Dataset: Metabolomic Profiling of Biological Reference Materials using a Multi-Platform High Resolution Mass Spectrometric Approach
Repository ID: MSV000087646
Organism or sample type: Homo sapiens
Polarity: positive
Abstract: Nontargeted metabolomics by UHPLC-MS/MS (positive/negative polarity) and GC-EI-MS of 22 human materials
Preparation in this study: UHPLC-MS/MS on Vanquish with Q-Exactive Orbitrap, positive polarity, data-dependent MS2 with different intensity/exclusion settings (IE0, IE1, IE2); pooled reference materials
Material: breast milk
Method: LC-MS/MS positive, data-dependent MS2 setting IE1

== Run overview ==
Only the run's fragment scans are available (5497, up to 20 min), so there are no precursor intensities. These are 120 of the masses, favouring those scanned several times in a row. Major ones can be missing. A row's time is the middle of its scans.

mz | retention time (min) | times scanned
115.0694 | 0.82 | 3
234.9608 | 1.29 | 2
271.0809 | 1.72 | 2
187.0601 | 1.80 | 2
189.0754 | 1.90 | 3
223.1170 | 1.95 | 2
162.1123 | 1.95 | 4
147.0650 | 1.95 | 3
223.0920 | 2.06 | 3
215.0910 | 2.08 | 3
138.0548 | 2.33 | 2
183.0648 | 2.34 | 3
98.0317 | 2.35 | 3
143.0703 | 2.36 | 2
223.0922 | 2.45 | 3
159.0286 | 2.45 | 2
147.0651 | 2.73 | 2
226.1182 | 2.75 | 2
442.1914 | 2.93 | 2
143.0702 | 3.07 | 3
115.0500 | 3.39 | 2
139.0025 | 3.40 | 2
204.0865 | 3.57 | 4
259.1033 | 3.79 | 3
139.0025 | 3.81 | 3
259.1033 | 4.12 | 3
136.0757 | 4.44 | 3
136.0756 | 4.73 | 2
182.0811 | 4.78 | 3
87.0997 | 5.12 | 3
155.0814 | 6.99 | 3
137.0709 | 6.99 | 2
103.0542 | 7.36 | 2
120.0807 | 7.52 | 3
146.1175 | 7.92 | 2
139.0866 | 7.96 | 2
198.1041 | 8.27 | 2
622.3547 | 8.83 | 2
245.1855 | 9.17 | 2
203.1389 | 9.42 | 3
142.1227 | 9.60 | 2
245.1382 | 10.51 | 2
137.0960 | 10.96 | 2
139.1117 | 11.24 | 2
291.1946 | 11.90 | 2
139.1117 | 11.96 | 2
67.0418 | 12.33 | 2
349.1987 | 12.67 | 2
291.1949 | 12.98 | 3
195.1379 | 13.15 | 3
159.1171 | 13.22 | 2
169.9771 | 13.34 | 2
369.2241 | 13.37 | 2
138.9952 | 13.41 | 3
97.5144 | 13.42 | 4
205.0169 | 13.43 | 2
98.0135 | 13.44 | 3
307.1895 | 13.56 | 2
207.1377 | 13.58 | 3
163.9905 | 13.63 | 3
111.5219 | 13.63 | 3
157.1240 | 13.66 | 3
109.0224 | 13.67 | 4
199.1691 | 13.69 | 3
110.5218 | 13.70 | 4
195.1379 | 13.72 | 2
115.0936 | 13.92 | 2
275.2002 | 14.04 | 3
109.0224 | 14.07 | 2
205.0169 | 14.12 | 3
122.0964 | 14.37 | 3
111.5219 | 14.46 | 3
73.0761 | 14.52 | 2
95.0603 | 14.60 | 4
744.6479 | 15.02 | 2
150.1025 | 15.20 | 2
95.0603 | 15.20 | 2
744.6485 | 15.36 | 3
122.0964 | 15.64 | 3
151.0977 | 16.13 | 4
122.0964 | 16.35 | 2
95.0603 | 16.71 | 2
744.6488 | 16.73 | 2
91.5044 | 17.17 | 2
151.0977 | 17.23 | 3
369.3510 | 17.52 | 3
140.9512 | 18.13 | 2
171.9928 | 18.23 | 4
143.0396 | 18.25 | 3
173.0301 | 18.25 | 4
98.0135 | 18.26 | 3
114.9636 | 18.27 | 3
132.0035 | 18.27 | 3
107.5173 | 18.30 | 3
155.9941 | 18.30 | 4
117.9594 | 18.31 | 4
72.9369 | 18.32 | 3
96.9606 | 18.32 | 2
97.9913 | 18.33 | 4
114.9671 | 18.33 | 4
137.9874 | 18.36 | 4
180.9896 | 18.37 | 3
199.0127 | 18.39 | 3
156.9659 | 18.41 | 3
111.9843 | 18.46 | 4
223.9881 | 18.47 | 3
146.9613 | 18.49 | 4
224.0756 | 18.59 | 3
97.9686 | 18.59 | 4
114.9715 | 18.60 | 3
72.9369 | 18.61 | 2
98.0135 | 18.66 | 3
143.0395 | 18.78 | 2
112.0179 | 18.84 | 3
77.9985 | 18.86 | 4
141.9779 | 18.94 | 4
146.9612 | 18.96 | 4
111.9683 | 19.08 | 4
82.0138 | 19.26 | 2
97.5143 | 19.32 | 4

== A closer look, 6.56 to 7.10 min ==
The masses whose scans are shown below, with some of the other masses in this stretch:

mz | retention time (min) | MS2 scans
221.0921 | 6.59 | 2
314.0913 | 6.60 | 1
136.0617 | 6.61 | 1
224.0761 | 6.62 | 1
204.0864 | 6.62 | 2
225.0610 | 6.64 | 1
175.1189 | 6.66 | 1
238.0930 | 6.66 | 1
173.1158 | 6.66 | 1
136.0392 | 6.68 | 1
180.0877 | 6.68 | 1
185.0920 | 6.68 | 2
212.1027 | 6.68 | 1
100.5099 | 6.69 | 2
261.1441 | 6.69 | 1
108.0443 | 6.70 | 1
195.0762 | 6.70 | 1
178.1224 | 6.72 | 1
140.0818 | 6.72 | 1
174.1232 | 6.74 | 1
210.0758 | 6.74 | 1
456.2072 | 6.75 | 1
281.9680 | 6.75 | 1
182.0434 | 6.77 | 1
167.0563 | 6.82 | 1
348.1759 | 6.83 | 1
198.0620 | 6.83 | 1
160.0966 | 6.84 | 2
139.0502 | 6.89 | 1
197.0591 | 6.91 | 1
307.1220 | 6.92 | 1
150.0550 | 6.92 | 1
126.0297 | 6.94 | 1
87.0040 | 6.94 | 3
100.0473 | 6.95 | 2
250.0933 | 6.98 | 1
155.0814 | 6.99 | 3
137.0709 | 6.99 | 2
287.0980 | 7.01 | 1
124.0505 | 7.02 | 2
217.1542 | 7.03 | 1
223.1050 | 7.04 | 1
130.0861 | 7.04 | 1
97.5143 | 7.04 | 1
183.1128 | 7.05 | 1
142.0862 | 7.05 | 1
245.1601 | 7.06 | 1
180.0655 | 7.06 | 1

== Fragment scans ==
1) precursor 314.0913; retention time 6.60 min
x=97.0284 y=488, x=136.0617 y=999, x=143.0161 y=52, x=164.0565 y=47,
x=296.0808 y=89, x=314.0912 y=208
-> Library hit: 5'-Deoxy-5'-(methylsulfinyl)adenosine; C11H15N5O4S; [M+H]+; CS(=O)CC1OC(n2cnc3c(N)ncnc32)C(O)C1O.
Peak formulas, by exact mass:
314.0912 C11H16N5O4S+ precursor
164.0565 C6H6N5O+ (loss of C5H10O3S)
143.0161 C6H7O2S+ (loss of C5H9N5O2)
136.0617 C5H6N5+ protonated adenine
97.0284 C5H5O2+

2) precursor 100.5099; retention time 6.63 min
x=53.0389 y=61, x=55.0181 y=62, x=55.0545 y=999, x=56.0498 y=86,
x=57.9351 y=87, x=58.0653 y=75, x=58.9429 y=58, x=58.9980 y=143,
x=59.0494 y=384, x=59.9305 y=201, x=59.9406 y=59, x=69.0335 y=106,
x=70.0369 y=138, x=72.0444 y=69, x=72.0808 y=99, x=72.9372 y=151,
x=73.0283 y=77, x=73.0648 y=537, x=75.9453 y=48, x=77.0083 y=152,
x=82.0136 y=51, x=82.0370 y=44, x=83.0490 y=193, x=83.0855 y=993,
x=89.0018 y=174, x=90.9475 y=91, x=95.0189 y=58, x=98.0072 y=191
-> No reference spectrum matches. Formula: undetermined.

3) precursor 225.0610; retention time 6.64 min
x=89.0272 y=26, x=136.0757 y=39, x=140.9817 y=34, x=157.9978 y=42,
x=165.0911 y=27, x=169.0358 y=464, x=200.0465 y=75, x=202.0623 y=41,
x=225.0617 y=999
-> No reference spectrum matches. Tentative formulas, best first: C8H17O3S2+ 0.08.

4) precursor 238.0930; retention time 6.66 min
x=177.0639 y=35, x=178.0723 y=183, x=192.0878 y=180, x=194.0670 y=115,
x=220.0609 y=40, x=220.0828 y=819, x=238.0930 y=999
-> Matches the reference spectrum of Biopterin. Formula C9H11N5O3, ion [M+H]+, structure CC(O)C(O)c1cnc2[nH]c(N)nc(=O)c2n1.
Peak formulas, by exact mass:
238.0930 C9H12N5O3+ precursor
220.0828 C9H10N5O2+ (loss of H2O)
194.0670 C7H8N5O2+ (loss of C2H4O)
192.0878 C8H10N5O+ (loss of CH2O2)
178.0723 C7H8N5O+ (loss of C2H4O2)

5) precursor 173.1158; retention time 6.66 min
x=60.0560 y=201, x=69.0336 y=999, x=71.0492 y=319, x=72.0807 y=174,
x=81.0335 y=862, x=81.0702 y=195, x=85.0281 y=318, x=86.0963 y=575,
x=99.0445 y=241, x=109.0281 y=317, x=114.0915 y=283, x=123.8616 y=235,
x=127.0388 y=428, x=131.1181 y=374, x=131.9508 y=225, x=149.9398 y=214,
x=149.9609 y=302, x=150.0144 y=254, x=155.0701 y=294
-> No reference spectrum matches. Formula: undetermined. By mass alone: 131.1181 C6H15N2O+, 114.0915 C6H12NO+, 99.0445 C5H7O2+, 85.0281 C4H5O2+, 81.0702 C6H9+, 71.0492 C4H7O+, 69.0336 C4H5O+.

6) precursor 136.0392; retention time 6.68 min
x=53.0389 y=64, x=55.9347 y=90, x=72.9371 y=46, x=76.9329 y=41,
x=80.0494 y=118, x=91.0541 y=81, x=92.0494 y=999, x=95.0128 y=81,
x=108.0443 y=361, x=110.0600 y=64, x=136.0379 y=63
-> Ion formula C7H6NO2+; adduct and structure open. Estimated probability 0.99.
Structure candidates for C7H5NO2 [M+H]+, most likely first:
1H-pyrano[3,2-b]pyrrol-5-one, O=c1ccc2[nH]ccc2o1: 0.13
2H-pyrano[3,4-c]pyrrol-4-one, O=c1occc2c[nH]cc12: 0.07
O=c1ccc2c[nH]cc2o1 (in silico): 0.06
1H-pyrano[4,3-b]pyrrol-4-one, O=c1occc2[nH]ccc12: 0.05
not listed: 0.69
Peak formulas, by exact mass:
136.0379 C7H6NO2+ precursor
108.0443 C6H6NO+ (loss of CO)
95.0128 C5H3O2+ (loss of C2H3N)
92.0494 C6H6N+ (loss of CO2)
80.0494 C5H6N+ (loss of C2O2)
53.0389 C4H5+ (loss of C3HNO2)

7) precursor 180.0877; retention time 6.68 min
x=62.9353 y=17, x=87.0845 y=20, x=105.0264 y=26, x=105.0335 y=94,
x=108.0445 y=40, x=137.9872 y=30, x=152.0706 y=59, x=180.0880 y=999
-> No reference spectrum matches. Formula: undetermined. By mass alone: 152.0706 C8H10NO2+, 108.0445 C6H6NO+.

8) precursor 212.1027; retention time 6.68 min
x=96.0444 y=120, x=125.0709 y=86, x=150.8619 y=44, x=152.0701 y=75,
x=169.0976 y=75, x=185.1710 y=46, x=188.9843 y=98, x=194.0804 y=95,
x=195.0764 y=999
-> Ion C9H14N3O3+, likely [M+H]+ of C9H13N3O3; structure open. Estimated probability 0.77.
Peak formulas, by exact mass:
195.0764 C9H11N2O3+ (loss of NH3)
169.0976 C8H13N2O2+ (loss of HNCO)
152.0701 C8H10NO2+ (loss of CH4N2O)
125.0709 C6H9N2O+ (loss of C3H5NO2)
96.0444 C5H6NO+ (loss of C4H8N2O2)

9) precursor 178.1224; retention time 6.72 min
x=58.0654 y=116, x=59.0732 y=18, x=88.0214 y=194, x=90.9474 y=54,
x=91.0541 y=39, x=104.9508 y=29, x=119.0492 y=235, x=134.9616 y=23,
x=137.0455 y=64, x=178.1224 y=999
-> Ion formula C11H16NO+; adduct and structure open. A better scan would help confirm this. Estimated probability 0.98.
Structure candidates for C11H16NO [M]+, most likely first:
trimethyl(phenacyl)azanium, C[N+](C)(C)CC(=O)c1ccccc1: 0.35
(2-formylphenyl)methyl-trimethylazanium, C[N+](C)(C)Cc1ccccc1C=O: 0.21
(3-formylphenyl)methyl-trimethylazanium, C[N+](C)(C)Cc1cccc(C=O)c1: 0.06
[(E)-2-(4-hydroxyphenyl)ethenyl]-trimethylazanium, C[N+](C)(C)C=Cc1ccc(O)cc1: 0.05
(4-formylphenyl)methyl-trimethylazanium, C[N+](C)(C)Cc1ccc(C=O)cc1: 0.03
not listed: 0.30
Peak formulas, by exact mass:
178.1224 C11H16NO+ precursor
119.0492 C8H7O+ (loss of C3H9N)
91.0541 C7H7+ (loss of C4H9NO)
58.0654 C3H8N+ (loss of C8H8O)

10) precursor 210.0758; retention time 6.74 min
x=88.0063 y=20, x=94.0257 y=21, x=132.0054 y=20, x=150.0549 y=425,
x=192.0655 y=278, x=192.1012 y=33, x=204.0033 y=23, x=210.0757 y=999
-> Ion C10H12NO4+, likely [M+H]+ of C10H11NO4; structure open. Estimated probability 0.96.
Peak formulas, by exact mass:
210.0757 C10H12NO4+ precursor
192.0655 C10H10NO3+ (loss of H2O)
150.0549 C8H8NO2+ (loss of C2H4O2)

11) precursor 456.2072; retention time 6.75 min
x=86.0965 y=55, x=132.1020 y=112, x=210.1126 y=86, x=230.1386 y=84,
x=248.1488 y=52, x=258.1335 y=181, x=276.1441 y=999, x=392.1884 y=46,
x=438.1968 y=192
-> Ion formula C18H34NO12+; adduct and structure open. Estimated probability 1.00.
Peak formulas, by exact mass:
438.1968 C18H32NO11+ (loss of H2O)
276.1441 C12H22NO6+ (loss of C6H12O6)
258.1335 C12H20NO5+ (loss of C6H14O7)
248.1488 C11H22NO5+
230.1386 C11H20NO4+
210.1126 C11H16NO3+
132.1020 C6H14NO2+
86.0965 C5H12N+

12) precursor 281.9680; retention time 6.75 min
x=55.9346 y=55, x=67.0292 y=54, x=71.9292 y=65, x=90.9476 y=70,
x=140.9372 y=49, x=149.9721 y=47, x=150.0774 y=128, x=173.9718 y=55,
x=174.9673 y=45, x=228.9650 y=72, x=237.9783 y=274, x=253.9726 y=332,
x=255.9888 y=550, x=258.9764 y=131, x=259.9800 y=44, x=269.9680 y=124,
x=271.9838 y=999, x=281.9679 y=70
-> Likely inorganic or metal-containing ion. Estimated probability 0.65.

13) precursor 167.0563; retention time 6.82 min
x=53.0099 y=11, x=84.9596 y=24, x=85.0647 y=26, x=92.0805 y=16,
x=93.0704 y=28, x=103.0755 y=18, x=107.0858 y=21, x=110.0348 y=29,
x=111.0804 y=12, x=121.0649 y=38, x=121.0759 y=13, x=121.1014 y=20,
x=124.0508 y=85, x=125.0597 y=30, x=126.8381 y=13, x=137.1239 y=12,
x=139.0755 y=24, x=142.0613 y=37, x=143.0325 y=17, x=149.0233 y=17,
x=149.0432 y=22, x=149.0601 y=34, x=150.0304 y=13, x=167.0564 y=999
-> Ion C6H7N4O2+, likely [M+H]+ of C6H6N4O2; structure open.

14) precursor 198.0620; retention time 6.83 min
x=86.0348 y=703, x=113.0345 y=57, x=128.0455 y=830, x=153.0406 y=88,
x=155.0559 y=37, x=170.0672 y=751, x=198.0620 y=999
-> Ion C6H8N5O3+, likely [M+H]+ of C6H7N5O3; structure open. Estimated probability 0.95.
Peak formulas, by exact mass:
198.0620 C6H8N5O3+ precursor
170.0672 C5H8N5O2+ (loss of CO)
155.0559 C5H7N4O2+ (loss of HNCO)
153.0406 C5H5N4O2+ (loss of CH3NO)
128.0455 C4H6N3O2+ (loss of C2H2N2O)
113.0345 C4H5N2O2+ (loss of C2H3N3O)

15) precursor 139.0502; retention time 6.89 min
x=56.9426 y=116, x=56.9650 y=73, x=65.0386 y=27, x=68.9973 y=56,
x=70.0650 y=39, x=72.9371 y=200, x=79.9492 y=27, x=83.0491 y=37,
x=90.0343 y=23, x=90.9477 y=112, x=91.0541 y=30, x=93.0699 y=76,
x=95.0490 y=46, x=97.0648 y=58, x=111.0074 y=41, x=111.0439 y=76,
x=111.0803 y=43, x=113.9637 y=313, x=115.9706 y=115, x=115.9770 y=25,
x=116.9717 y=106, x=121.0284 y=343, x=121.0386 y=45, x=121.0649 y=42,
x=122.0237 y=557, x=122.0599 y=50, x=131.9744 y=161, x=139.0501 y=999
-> Ion C6H7N2O2+, likely [M+H]+ of C6H6N2O2; structure open.

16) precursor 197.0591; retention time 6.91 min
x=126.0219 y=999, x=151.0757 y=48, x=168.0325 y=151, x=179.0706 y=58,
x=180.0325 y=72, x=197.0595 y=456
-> Ion C5H13N2O4S+, likely [M+H]+ of C5H12N2O4S; structure open. Estimated probability 0.99.
Structure candidates for C5H12N2O4S [M+H]+, most likely first:
2-(3-aminopropanoylamino)ethanesulfonic acid, NCCC(=O)NCCS(=O)(=O)O (in silico): 0.20
2-aminoethylsulfonyl 3-aminopropanoate, NCCC(=O)OS(=O)(=O)CCN: 0.03
not listed: 0.77
Peak formulas, by exact mass:
197.0595 C5H13N2O4S+ precursor
180.0325 C5H10NO4S+ (loss of NH3)
168.0325 C4H10NO4S+ (loss of CH3N)
126.0219 C2H8NO3S+ (loss of C3H5NO)

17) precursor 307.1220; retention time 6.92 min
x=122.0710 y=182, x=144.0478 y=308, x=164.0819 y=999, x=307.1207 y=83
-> Ion C14H19N4O2S+, likely [M]+ of C14H19N4O2S; structure open. Estimated probability 0.98. Class: Diazines.
Structure candidates for C14H19N4O2S [M]+, most likely first:
CC(=O)Nc1nc(C)ncc1C[n+]1csc(CCO)c1C (in silico): 0.20
CC(=O)OCCc1sc[n+](Cc2cnc(C)nc2N)c1C: 0.09
CC(=O)Nc1ccc(C[n+]2csc(CCO)c2C)c(N)n1: 0.03
not listed: 0.68
Peak formulas, by exact mass:
307.1207 C14H19N4O2S+ precursor
164.0819 C8H10N3O+ (loss of C6H9NOS)
144.0478 C6H10NOS+ (loss of C8H9N3O)
122.0710 C6H8N3+ (loss of C8H11NO2S)

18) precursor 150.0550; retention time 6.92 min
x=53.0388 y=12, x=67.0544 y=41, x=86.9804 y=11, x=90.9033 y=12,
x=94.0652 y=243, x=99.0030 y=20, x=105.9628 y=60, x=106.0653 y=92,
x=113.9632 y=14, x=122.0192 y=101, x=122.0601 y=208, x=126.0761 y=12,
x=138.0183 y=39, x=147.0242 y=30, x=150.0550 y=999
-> Ion formula C8H8NO2+; adduct and structure open. Estimated probability 1.00.
Peak formulas, by exact mass:
150.0550 C8H8NO2+ precursor
122.0601 C7H8NO+ (loss of CO)
106.0653 C7H8N+ (loss of CO2)
94.0652 C6H8N+ (loss of C2O2)
67.0544 C5H7+ (loss of C3HNO2)
53.0388 C4H5+ (loss of C4H3NO2)

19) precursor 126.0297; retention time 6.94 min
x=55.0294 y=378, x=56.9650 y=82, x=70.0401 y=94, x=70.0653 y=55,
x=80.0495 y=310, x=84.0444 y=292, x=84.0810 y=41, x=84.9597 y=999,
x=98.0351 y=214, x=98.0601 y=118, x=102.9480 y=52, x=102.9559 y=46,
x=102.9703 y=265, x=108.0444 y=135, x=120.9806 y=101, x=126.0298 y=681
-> Best ion formula, uncertain: C4H4N3O2+. This spectrum alone may not be enough to confirm it.

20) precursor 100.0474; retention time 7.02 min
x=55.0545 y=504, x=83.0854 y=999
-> Best ion formula, uncertain: C5H7O2+. The selected precursor is its M+1 isotope peak.

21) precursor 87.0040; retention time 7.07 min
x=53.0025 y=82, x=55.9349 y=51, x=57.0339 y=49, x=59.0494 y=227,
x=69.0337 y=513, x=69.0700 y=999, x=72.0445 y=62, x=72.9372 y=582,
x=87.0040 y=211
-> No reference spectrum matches. Formula: undetermined.

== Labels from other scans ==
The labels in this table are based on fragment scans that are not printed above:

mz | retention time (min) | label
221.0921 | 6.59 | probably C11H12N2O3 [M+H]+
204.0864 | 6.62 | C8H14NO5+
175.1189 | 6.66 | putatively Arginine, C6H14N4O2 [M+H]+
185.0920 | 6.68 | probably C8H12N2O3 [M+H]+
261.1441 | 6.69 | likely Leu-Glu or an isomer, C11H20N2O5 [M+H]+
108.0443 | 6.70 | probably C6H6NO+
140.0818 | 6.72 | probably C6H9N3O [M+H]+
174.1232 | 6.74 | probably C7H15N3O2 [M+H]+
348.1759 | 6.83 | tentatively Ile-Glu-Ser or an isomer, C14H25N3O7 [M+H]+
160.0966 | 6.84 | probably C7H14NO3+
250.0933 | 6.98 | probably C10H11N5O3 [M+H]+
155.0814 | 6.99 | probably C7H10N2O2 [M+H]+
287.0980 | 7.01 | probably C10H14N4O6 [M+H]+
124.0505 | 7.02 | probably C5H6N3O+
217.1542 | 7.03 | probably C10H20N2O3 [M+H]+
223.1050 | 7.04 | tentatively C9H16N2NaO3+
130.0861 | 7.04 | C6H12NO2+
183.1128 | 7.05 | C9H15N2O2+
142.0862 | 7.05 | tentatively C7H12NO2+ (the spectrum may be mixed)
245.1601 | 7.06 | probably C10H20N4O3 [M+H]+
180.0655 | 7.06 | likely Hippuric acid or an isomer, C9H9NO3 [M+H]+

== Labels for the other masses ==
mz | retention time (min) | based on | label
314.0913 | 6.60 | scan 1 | putatively 5'-Deoxy-5'-(methylsulfinyl)adenosine, C11H15N5O4S [M+H]+
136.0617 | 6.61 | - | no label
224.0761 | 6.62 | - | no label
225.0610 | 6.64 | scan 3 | no label
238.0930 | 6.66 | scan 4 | putatively Biopterin, C9H11N5O3 [M+H]+
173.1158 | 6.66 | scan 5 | no label
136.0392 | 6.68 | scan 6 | C7H6NO2+
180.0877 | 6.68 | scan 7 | no label
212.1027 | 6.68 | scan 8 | probably C9H13N3O3 [M+H]+
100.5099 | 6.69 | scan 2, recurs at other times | no label (perhaps background, or a peak's tail)
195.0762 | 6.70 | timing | probably [M+H-NH3]+ of the molecule that gives 212.1027 (C9H13N3O3)
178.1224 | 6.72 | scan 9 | probably C11H16NO+
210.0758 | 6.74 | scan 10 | probably C10H11NO4 [M+H]+
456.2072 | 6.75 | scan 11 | C18H34NO12+
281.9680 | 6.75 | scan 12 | probably an inorganic or metal-containing ion
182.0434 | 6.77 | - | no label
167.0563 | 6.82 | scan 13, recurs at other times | probably C6H6N4O2 [M+H]+ (perhaps background, or a peak's tail)
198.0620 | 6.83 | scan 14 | probably C6H7N5O3 [M+H]+
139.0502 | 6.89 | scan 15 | probably C6H6N2O2 [M+H]+
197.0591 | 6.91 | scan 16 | probably C5H12N2O4S [M+H]+
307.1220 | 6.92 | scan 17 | probably C14H19N4O2S [M]+
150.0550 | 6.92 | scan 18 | C8H8NO2+
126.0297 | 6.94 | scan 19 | tentatively C4H4N3O2+
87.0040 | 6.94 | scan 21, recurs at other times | no label (perhaps background, or a peak's tail)
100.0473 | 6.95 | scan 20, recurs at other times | perhaps an isotope peak of C5H7O2+ (perhaps background, or a peak's tail)
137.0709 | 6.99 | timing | probably [M+H-H2O]+ of the molecule that gives 155.0814 (C7H10N2O2)
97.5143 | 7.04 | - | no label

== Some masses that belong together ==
- At 6.68 min, 2 masses probably come from one molecule, C9H13N3O3: 212.1027 [M+H]+ and 195.0762 [M+H-NH3]+.
- At 6.99 min, 2 masses probably come from one molecule, C7H10N2O2: 155.0814 [M+H]+ and 137.0709 [M+H-H2O]+.